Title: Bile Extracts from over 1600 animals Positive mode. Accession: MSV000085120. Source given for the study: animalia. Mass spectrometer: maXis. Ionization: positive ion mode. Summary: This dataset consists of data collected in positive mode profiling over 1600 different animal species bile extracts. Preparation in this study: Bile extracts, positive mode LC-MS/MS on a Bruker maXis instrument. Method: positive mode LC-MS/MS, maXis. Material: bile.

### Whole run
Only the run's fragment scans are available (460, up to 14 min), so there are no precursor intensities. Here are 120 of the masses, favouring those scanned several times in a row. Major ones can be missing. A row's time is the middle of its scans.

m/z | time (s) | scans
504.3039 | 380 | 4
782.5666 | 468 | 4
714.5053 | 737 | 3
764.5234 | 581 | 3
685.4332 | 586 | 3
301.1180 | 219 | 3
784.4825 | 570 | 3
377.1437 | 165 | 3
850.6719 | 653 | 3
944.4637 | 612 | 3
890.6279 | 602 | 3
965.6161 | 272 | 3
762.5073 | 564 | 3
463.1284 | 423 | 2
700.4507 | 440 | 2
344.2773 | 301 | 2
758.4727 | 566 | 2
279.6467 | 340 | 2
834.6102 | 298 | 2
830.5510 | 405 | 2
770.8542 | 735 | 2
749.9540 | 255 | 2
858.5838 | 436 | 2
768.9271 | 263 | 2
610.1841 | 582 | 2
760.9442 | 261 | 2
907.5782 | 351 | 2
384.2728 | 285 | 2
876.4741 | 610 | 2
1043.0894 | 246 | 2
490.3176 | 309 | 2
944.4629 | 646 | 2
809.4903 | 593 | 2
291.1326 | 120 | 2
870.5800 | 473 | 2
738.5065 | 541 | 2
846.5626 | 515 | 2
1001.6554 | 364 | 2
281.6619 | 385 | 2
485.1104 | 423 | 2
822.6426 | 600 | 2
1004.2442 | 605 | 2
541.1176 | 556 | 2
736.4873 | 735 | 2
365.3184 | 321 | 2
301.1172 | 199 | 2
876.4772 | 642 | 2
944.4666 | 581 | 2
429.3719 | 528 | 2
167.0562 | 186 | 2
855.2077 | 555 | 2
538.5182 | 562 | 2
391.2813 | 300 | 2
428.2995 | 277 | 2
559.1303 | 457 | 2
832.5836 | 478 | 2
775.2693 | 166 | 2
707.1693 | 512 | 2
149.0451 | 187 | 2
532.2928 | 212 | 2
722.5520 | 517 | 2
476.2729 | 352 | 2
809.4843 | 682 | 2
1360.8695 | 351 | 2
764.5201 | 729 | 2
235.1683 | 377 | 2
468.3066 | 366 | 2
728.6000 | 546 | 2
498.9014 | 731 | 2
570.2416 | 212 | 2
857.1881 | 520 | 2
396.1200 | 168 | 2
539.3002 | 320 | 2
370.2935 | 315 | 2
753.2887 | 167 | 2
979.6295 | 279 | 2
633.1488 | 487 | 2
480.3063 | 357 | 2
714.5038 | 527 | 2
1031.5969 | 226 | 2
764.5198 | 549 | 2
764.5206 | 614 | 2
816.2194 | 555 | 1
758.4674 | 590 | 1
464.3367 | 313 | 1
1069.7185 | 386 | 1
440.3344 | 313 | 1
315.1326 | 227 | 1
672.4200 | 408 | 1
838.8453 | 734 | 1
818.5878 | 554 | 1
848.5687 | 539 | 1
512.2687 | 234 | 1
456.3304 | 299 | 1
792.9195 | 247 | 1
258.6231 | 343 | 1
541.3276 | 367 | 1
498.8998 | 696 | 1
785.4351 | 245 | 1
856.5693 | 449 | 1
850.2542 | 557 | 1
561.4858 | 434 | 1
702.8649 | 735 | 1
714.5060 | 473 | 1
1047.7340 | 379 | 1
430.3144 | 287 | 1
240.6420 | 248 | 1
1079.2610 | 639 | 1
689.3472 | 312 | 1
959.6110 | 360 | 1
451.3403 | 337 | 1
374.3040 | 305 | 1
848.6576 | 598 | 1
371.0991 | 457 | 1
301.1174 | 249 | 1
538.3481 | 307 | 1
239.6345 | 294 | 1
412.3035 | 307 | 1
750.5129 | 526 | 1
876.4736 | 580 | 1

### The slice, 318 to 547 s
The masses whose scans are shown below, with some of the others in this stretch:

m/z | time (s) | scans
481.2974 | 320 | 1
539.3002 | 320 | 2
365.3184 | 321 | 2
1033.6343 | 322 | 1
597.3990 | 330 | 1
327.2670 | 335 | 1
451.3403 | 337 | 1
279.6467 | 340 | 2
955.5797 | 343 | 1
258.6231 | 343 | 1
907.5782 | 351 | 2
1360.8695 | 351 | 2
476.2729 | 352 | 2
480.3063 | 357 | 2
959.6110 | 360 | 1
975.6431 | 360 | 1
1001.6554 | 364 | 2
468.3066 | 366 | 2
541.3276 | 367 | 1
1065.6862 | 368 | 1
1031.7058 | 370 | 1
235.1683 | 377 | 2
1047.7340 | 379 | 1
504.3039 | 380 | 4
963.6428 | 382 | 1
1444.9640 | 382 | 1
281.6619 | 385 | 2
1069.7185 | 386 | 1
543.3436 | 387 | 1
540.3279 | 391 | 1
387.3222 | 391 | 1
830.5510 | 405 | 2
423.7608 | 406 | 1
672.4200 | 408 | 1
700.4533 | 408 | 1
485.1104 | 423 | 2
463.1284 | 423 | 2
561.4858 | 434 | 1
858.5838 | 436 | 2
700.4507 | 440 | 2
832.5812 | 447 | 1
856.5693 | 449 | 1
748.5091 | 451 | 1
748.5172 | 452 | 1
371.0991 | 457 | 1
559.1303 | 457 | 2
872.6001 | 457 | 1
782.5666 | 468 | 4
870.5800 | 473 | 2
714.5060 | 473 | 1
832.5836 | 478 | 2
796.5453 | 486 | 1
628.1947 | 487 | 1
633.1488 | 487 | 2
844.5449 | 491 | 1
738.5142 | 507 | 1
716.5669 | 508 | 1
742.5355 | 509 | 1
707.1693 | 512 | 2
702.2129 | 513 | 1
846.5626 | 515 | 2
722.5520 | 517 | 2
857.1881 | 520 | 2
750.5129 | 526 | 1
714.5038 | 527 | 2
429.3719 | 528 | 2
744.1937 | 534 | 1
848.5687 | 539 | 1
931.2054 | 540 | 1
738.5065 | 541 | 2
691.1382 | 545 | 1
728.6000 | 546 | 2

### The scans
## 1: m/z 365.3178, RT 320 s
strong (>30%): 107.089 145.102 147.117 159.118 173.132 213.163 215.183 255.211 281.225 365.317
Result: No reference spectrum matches. Candidate ion formulas, none certain: C27H41+ 0.53. Assuming C27H41+: fragments: 281.225 C21H29+, 255.211 C19H27+, 213.163 C16H21+, 173.132 C13H17+, 159.118 C12H15+, 147.117 C11H15+, 145.102 C11H13+.

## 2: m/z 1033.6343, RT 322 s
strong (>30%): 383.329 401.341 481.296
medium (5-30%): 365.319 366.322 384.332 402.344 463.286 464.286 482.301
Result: Best ion formula, uncertain: C54H97O14S2+. Confidence 0.57.
Assigned peaks:
  401.341 = C27H45O2+
  383.329 = C27H43O+
  365.319 = C27H41+

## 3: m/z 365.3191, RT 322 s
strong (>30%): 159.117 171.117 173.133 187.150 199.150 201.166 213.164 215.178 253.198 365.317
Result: Best ion formula, uncertain: C27H41+. Confidence 0.79.
Assigned peaks:
  365.317 = C27H41+ precursor
  253.198 = C19H25+
  215.178 = C16H23+
  213.164 = C16H21+
  201.166 = C15H21+
  199.150 = C15H19+
  187.150 = C14H19+
  173.133 = C13H17+
  171.117 = C13H15+
  159.117 = C12H15+

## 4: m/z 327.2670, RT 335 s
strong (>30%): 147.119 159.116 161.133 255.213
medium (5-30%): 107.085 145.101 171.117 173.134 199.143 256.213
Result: Best ion formula, uncertain: C23H35O+. Another ion of the same compound would help confirm this. Confidence 0.80.
Assigned peaks:
  255.213 = C19H27+ loss of C4H8O
  173.134 = C13H17+
  171.117 = C13H15+
  161.133 = C12H17+
  159.116 = C12H15+
  145.101 = C11H13+
  107.085 = C8H11+

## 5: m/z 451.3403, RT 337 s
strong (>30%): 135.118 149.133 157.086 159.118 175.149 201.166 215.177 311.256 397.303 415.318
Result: [M+H]+ of C27H46O5; best candidate, uncertain: 3alpha,7alpha,24-trihydroxy-5beta-cholestan-26-oic acid, CC(CCC(O)C(C)C(=O)O)C1CCC2C3C(O)CC4CC(O)CCC4(C)C3CCC12C. Confidence 0.66. Likely class: Steroids and steroid derivatives.
Possible structures for C27H46O5 [M+H]+ (probability):
  3alpha,7alpha,24-trihydroxy-5beta-cholestan-26-oic acid, CC(CCC(O)C(C)C(=O)O)C1CCC2C3C(O)CC4CC(O)CCC4(C)C3CCC12C: 0.66
  3alpha,12alpha,24R-Trihydroxy-5beta-cholestan-26-oic acid, CC(CCC(O)C(C)C(=O)O)C1CCC2C3CCC4CC(O)CCC4(C)C3CC(O)C12C: 0.11
  CC(CCC(O)C(C)C(=O)O)C1CCC2C3CC(O)C4CC(O)CCC4(C)C3CCC12C: 0.03
  something else: 0.20
Assigned peaks:
  415.318 = C27H43O3+ loss of 2 H2O
  311.256 = C19H35O3+
  201.166 = C15H21+
  175.149 = C13H19+
  159.118 = C12H15+
  157.086 = C8H13O3+
  149.133 = C11H17+
  135.118 = C10H15+

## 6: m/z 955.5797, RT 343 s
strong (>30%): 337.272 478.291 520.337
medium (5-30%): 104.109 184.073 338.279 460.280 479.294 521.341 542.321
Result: Tentatively the lipid LPE 18:2 (C23H44NO7P, [2M+H]+). Another ion of the same compound would help confirm this. Confidence 0.69.

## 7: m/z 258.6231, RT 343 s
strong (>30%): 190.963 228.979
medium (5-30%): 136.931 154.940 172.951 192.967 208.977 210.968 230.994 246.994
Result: Likely inorganic or metal-containing ion. Confidence 0.80.

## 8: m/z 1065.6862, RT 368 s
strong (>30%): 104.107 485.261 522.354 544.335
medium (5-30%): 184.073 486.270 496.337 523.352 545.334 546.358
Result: Composition C52H104N2NaO14P2+; not identified further. Much of the strong signal is not assigned to this ion.

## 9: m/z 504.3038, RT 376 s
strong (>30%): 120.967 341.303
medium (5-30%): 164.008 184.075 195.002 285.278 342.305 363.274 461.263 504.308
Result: Probably LPE 18:0, C23H48NO7P, as [M+Na]+. Confidence 0.74.
Assigned peaks:
  504.308 = C23H48NNaO7P+ precursor
  461.263 = C21H43NaO7P+ loss of C2H5N
  341.303 = C21H41O3+
  285.278 = C18H37O2+
  164.008 = C2H8NNaO4P+

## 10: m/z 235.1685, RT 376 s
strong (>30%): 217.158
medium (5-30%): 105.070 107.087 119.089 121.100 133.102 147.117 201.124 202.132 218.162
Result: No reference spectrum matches. Candidate ion formulas, none certain: C15H23O2+ 0.92. Assuming C15H23O2+: peaks explained: 217.158 C15H21O+, 147.117 C11H15+, 133.102 C10H13+, 105.070 C8H9+. Neutral losses: H2O to 217.158.

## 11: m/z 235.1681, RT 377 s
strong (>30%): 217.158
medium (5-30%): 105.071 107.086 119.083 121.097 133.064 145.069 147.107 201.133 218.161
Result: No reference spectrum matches. Candidate ion formulas, none certain: C15H23O2+ 0.89. Assuming C15H23O2+: assigned ions: 217.158 C15H21O+, 133.064 C9H9O+, 107.086 C8H11+, 105.071 C8H9+. Neutral losses: H2O to 217.158.

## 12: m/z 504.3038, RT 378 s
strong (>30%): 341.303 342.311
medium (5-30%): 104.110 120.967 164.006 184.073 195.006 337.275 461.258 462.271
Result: Probably LPE 18:0, C23H48NO7P, as [M+Na]+. Confidence 0.82.
Assigned peaks:
  341.303 = C21H41O3+
  120.967 = C2H2O4P+

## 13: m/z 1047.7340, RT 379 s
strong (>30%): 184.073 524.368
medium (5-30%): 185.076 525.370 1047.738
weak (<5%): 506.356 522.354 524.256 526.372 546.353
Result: Best ion formula, uncertain: C52H109N2O14P2+. Confidence 0.80. Likely class: Glycerophospholipids.

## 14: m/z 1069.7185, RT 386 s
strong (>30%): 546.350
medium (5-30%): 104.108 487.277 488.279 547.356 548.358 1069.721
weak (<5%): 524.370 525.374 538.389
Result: Composition C52H108N2NaO14P2+; not identified further. Much of the strong signal is not assigned to this ion.

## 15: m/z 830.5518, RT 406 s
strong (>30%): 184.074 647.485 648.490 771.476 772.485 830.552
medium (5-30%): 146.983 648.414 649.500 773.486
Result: Probably PC 34:1;O3, C42H82NO11P, as [M+Na]+. Confidence 0.80.
Assigned peaks:
  830.552 = C42H82NNaO11P+ precursor
  771.476 = C39H73NaO11P+ loss of C3H9N
  146.983 = C2H5NaO4P+

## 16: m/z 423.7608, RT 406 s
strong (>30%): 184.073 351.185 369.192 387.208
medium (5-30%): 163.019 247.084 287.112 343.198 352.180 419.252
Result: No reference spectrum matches. Formula: undetermined.

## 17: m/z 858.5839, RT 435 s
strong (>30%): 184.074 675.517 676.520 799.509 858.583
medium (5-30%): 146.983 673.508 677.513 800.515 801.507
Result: Ion C46H85NO11P+, likely [M+H]+ of C46H84NO11P; structure open. This scan alone may not settle the call. Confidence 0.74.
Assigned peaks:
  858.583 = C46H85NO11P+ precursor
  799.509 = C43H76O11P+ loss of C3H9N
  146.983 = C4H4O4P+

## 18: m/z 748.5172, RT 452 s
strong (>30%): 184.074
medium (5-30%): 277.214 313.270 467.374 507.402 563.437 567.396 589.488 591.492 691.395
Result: Tentatively the lipid PS 33:1 (C39H74NO10P, [M+H]+). This scan alone may not settle the call. Confidence 0.70.
Assigned peaks:
  591.492 = C37H68O3P+
  589.488 = C37H65O5+
  563.437 = C34H59O6+
  507.402 = C31H55O5+
  467.374 = C28H51O5+
  277.214 = C18H29O2+

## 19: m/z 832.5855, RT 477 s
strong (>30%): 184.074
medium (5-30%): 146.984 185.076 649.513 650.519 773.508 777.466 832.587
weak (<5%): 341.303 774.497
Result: Best ion formula, uncertain: C46H84NNaO8P+. Confidence 0.61. Likely class: Glycerophospholipids.
Assigned peaks:
  832.587 = C46H84NNaO8P+ precursor
  773.508 = C43H75NaO8P+ loss of C3H9N
  146.984 = C4H4O4P+

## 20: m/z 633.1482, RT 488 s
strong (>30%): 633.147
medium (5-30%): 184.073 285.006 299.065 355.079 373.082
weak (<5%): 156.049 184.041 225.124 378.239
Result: Likely siloxane background ion. This scan alone may not settle the call. Confidence 0.93.

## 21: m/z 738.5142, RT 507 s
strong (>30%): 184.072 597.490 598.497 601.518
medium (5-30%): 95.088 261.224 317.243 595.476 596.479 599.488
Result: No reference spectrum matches. Formula: undetermined.

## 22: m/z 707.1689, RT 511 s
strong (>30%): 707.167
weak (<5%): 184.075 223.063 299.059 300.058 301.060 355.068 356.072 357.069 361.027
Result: Likely siloxane background ion. This scan alone may not settle the call. Confidence 0.93.

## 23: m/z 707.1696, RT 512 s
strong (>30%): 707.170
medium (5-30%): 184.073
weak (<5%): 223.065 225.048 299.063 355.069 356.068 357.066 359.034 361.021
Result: Likely siloxane background ion. This scan alone may not settle the call. Confidence 0.93.

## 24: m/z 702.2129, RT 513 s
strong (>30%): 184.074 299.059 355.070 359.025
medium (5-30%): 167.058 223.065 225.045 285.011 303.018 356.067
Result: Likely siloxane background ion. Confidence 0.95.

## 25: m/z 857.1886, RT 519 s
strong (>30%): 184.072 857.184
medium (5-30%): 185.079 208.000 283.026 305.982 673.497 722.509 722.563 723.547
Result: Likely siloxane background ion. This scan alone may not settle the call. Confidence 0.93.

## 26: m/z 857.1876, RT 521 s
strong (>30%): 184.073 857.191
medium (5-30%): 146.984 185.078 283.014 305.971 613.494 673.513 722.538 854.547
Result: Likely siloxane background ion. This scan alone may not settle the call. Confidence 0.93.

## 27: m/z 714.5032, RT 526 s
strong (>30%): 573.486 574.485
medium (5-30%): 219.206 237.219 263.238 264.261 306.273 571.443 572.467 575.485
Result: Best ion formula, uncertain: C39H73NO8P+. Confidence 0.89. Likely class: Glycerophospholipids.
Assigned peaks:
  574.485 = C36H64NO4+
  573.486 = C37H65O4+
  572.467 = C36H62NO4+
  263.238 = C18H31O+

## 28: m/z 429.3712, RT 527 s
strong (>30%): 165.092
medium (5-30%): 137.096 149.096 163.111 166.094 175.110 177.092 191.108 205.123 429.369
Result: Ion C29H49O2+, likely [M+H]+ of C29H48O2; structure open. Confidence 0.70. Likely class: Prenol lipids.
Assigned peaks:
  429.369 = C29H49O2+ precursor
  205.123 = C13H17O2+
  191.108 = C12H15O2+
  177.092 = C11H13O2+
  165.092 = C10H13O2+
  163.111 = C11H15O+
  149.096 = C10H13O+
  137.096 = C9H13O+

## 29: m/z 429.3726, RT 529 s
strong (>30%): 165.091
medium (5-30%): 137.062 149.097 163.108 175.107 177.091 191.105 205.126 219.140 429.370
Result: Composition C29H49O2+; not identified further. Confidence 0.97. Likely class: Prenol lipids. This scan alone may not settle the call.
Possible structures for C29H48O2 [M+H]+ (probability):
  Cc1c(C)c2c(c(C)c1O)C=CC(C)(CCCC(C)CCCC(C)CCCC(C)C)O2: 0.24
  C=C(C)C(CCC(C)CCCC(C)C)CCC1(C)CCc2c(C)c(O)c(C)c(C)c2O1: 0.04
  something else: 0.72
Assigned peaks:
  429.370 = C29H49O2+ precursor
  219.140 = C14H19O2+
  177.091 = C11H13O2+
  165.091 = C10H13O2+
  149.097 = C10H13O+

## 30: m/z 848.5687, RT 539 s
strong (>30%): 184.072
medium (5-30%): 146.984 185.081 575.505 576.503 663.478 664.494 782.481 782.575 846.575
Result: Tentatively the lipid PC 40:7;O (C48H82NO9P, [M+H]+). This scan alone may not settle the call. Confidence 0.57.
Assigned peaks:
  782.575 = C44H81NO8P+ loss of C4H2O
  576.503 = C36H66NO4+
  575.505 = C37H67O4+
  185.081 = C9H13O4+
  146.984 = C4H4O4P+

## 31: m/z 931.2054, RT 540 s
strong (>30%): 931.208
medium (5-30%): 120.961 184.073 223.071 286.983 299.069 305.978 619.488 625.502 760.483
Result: Likely siloxane background ion. This scan alone may not settle the call. Confidence 0.93.

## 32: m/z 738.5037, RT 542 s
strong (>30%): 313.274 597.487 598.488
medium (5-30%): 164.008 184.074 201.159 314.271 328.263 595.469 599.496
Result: Composition C41H73NO8P+; not identified further. Confidence 0.96. Likely class: Glycerophospholipids.
Assigned peaks:
  328.263 = C22H34NO+
  314.271 = C18H36NO3+
  313.274 = C19H37O3+

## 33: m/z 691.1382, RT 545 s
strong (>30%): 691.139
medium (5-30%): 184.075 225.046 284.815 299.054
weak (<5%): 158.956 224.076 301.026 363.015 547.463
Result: Likely inorganic or metal-containing ion. This scan alone may not settle the call. Confidence 0.77.

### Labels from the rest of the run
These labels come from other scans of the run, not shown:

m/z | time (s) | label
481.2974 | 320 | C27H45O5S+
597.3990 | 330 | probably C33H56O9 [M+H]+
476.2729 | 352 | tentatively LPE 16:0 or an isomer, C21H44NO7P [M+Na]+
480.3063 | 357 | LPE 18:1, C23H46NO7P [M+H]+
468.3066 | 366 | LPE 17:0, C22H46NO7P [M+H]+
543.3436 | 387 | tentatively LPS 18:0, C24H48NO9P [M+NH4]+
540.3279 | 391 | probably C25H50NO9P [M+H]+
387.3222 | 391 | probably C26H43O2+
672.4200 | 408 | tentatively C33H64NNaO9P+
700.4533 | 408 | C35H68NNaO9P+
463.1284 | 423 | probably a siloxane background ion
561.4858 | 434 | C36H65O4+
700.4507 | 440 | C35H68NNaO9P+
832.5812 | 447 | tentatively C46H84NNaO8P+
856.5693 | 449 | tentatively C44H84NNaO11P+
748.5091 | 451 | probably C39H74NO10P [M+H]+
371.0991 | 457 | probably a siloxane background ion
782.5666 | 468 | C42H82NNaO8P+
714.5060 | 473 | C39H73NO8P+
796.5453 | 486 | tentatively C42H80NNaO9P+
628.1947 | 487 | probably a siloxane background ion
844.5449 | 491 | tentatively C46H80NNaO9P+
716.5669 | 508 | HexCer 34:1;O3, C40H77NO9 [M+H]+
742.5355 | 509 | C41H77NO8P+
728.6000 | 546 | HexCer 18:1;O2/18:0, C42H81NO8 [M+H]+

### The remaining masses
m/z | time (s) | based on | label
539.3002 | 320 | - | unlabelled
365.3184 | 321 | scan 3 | tentatively C27H41+
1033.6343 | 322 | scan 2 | tentatively C54H97O14S2+
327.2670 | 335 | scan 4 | tentatively C23H35O+
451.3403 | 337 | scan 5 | tentatively 3alpha,7alpha,24-trihydroxy-5beta-cholestan-26-oic acid, C27H46O5 [M+H]+
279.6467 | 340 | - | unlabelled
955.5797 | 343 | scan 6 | tentatively LPE 18:2, C23H44NO7P [2M+H]+
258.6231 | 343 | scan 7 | probably an inorganic or metal-containing ion
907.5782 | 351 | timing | probably [2M+H]+ of the molecule that gives 476.2729 (tentatively LPE 16:0 or an isomer)
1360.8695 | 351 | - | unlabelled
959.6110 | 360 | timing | probably [2M+H]+ of the molecule that gives 480.3063 (LPE 18:1)
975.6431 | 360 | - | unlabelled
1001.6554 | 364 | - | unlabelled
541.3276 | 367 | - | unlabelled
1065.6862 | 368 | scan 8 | probably C52H104N2NaO14P2+ (the spectrum may be mixed)
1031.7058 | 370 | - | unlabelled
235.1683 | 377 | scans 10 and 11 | unlabelled
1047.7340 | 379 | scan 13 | tentatively C52H109N2O14P2+
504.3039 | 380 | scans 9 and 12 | likely LPE 18:0, C23H48NO7P [M+Na]+
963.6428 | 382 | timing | probably [2M+H]+ of the molecule that gives 504.3039 (likely LPE 18:0)
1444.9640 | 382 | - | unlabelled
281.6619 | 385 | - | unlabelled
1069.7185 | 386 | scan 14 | probably C52H108N2NaO14P2+ (the spectrum may be mixed)
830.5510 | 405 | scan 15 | likely PC 34:1;O3, C42H82NO11P [M+Na]+
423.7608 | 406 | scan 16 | unlabelled
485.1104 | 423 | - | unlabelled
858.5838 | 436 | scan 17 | probably C46H84NO11P [M+H]+
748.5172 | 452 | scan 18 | tentatively PS 33:1, C39H74NO10P [M+H]+
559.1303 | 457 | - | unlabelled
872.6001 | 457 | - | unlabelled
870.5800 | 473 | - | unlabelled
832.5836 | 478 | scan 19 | tentatively C46H84NNaO8P+
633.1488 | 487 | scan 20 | probably a siloxane background ion
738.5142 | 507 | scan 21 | unlabelled
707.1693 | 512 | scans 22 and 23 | probably a siloxane background ion
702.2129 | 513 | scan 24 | probably a siloxane background ion
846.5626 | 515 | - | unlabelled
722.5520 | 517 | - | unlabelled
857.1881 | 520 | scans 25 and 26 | probably a siloxane background ion
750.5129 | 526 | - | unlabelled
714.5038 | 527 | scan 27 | tentatively C39H73NO8P+
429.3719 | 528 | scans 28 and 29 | probably C29H48O2 [M+H]+
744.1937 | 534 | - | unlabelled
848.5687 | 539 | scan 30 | tentatively PC 40:7;O, C48H82NO9P [M+H]+
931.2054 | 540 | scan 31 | probably a siloxane background ion
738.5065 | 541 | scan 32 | C41H73NO8P+
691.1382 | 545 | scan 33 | probably an inorganic or metal-containing ion

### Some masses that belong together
- At 352 s, 2 masses probably come from one molecule, tentatively LPE 16:0 or an isomer (C21H44NO7P): 476.2729 [M+Na]+ and 907.5782 [2M+H]+.
- At 357 s, 2 masses probably come from one molecule, LPE 18:1 (C23H46NO7P): 480.3063 [M+H]+ and 959.6110 [2M+H]+.
- At 380 s, 2 masses probably come from one molecule, likely LPE 18:0 (C23H48NO7P): 504.3039 [M+Na]+ and 963.6428 [2M+H]+.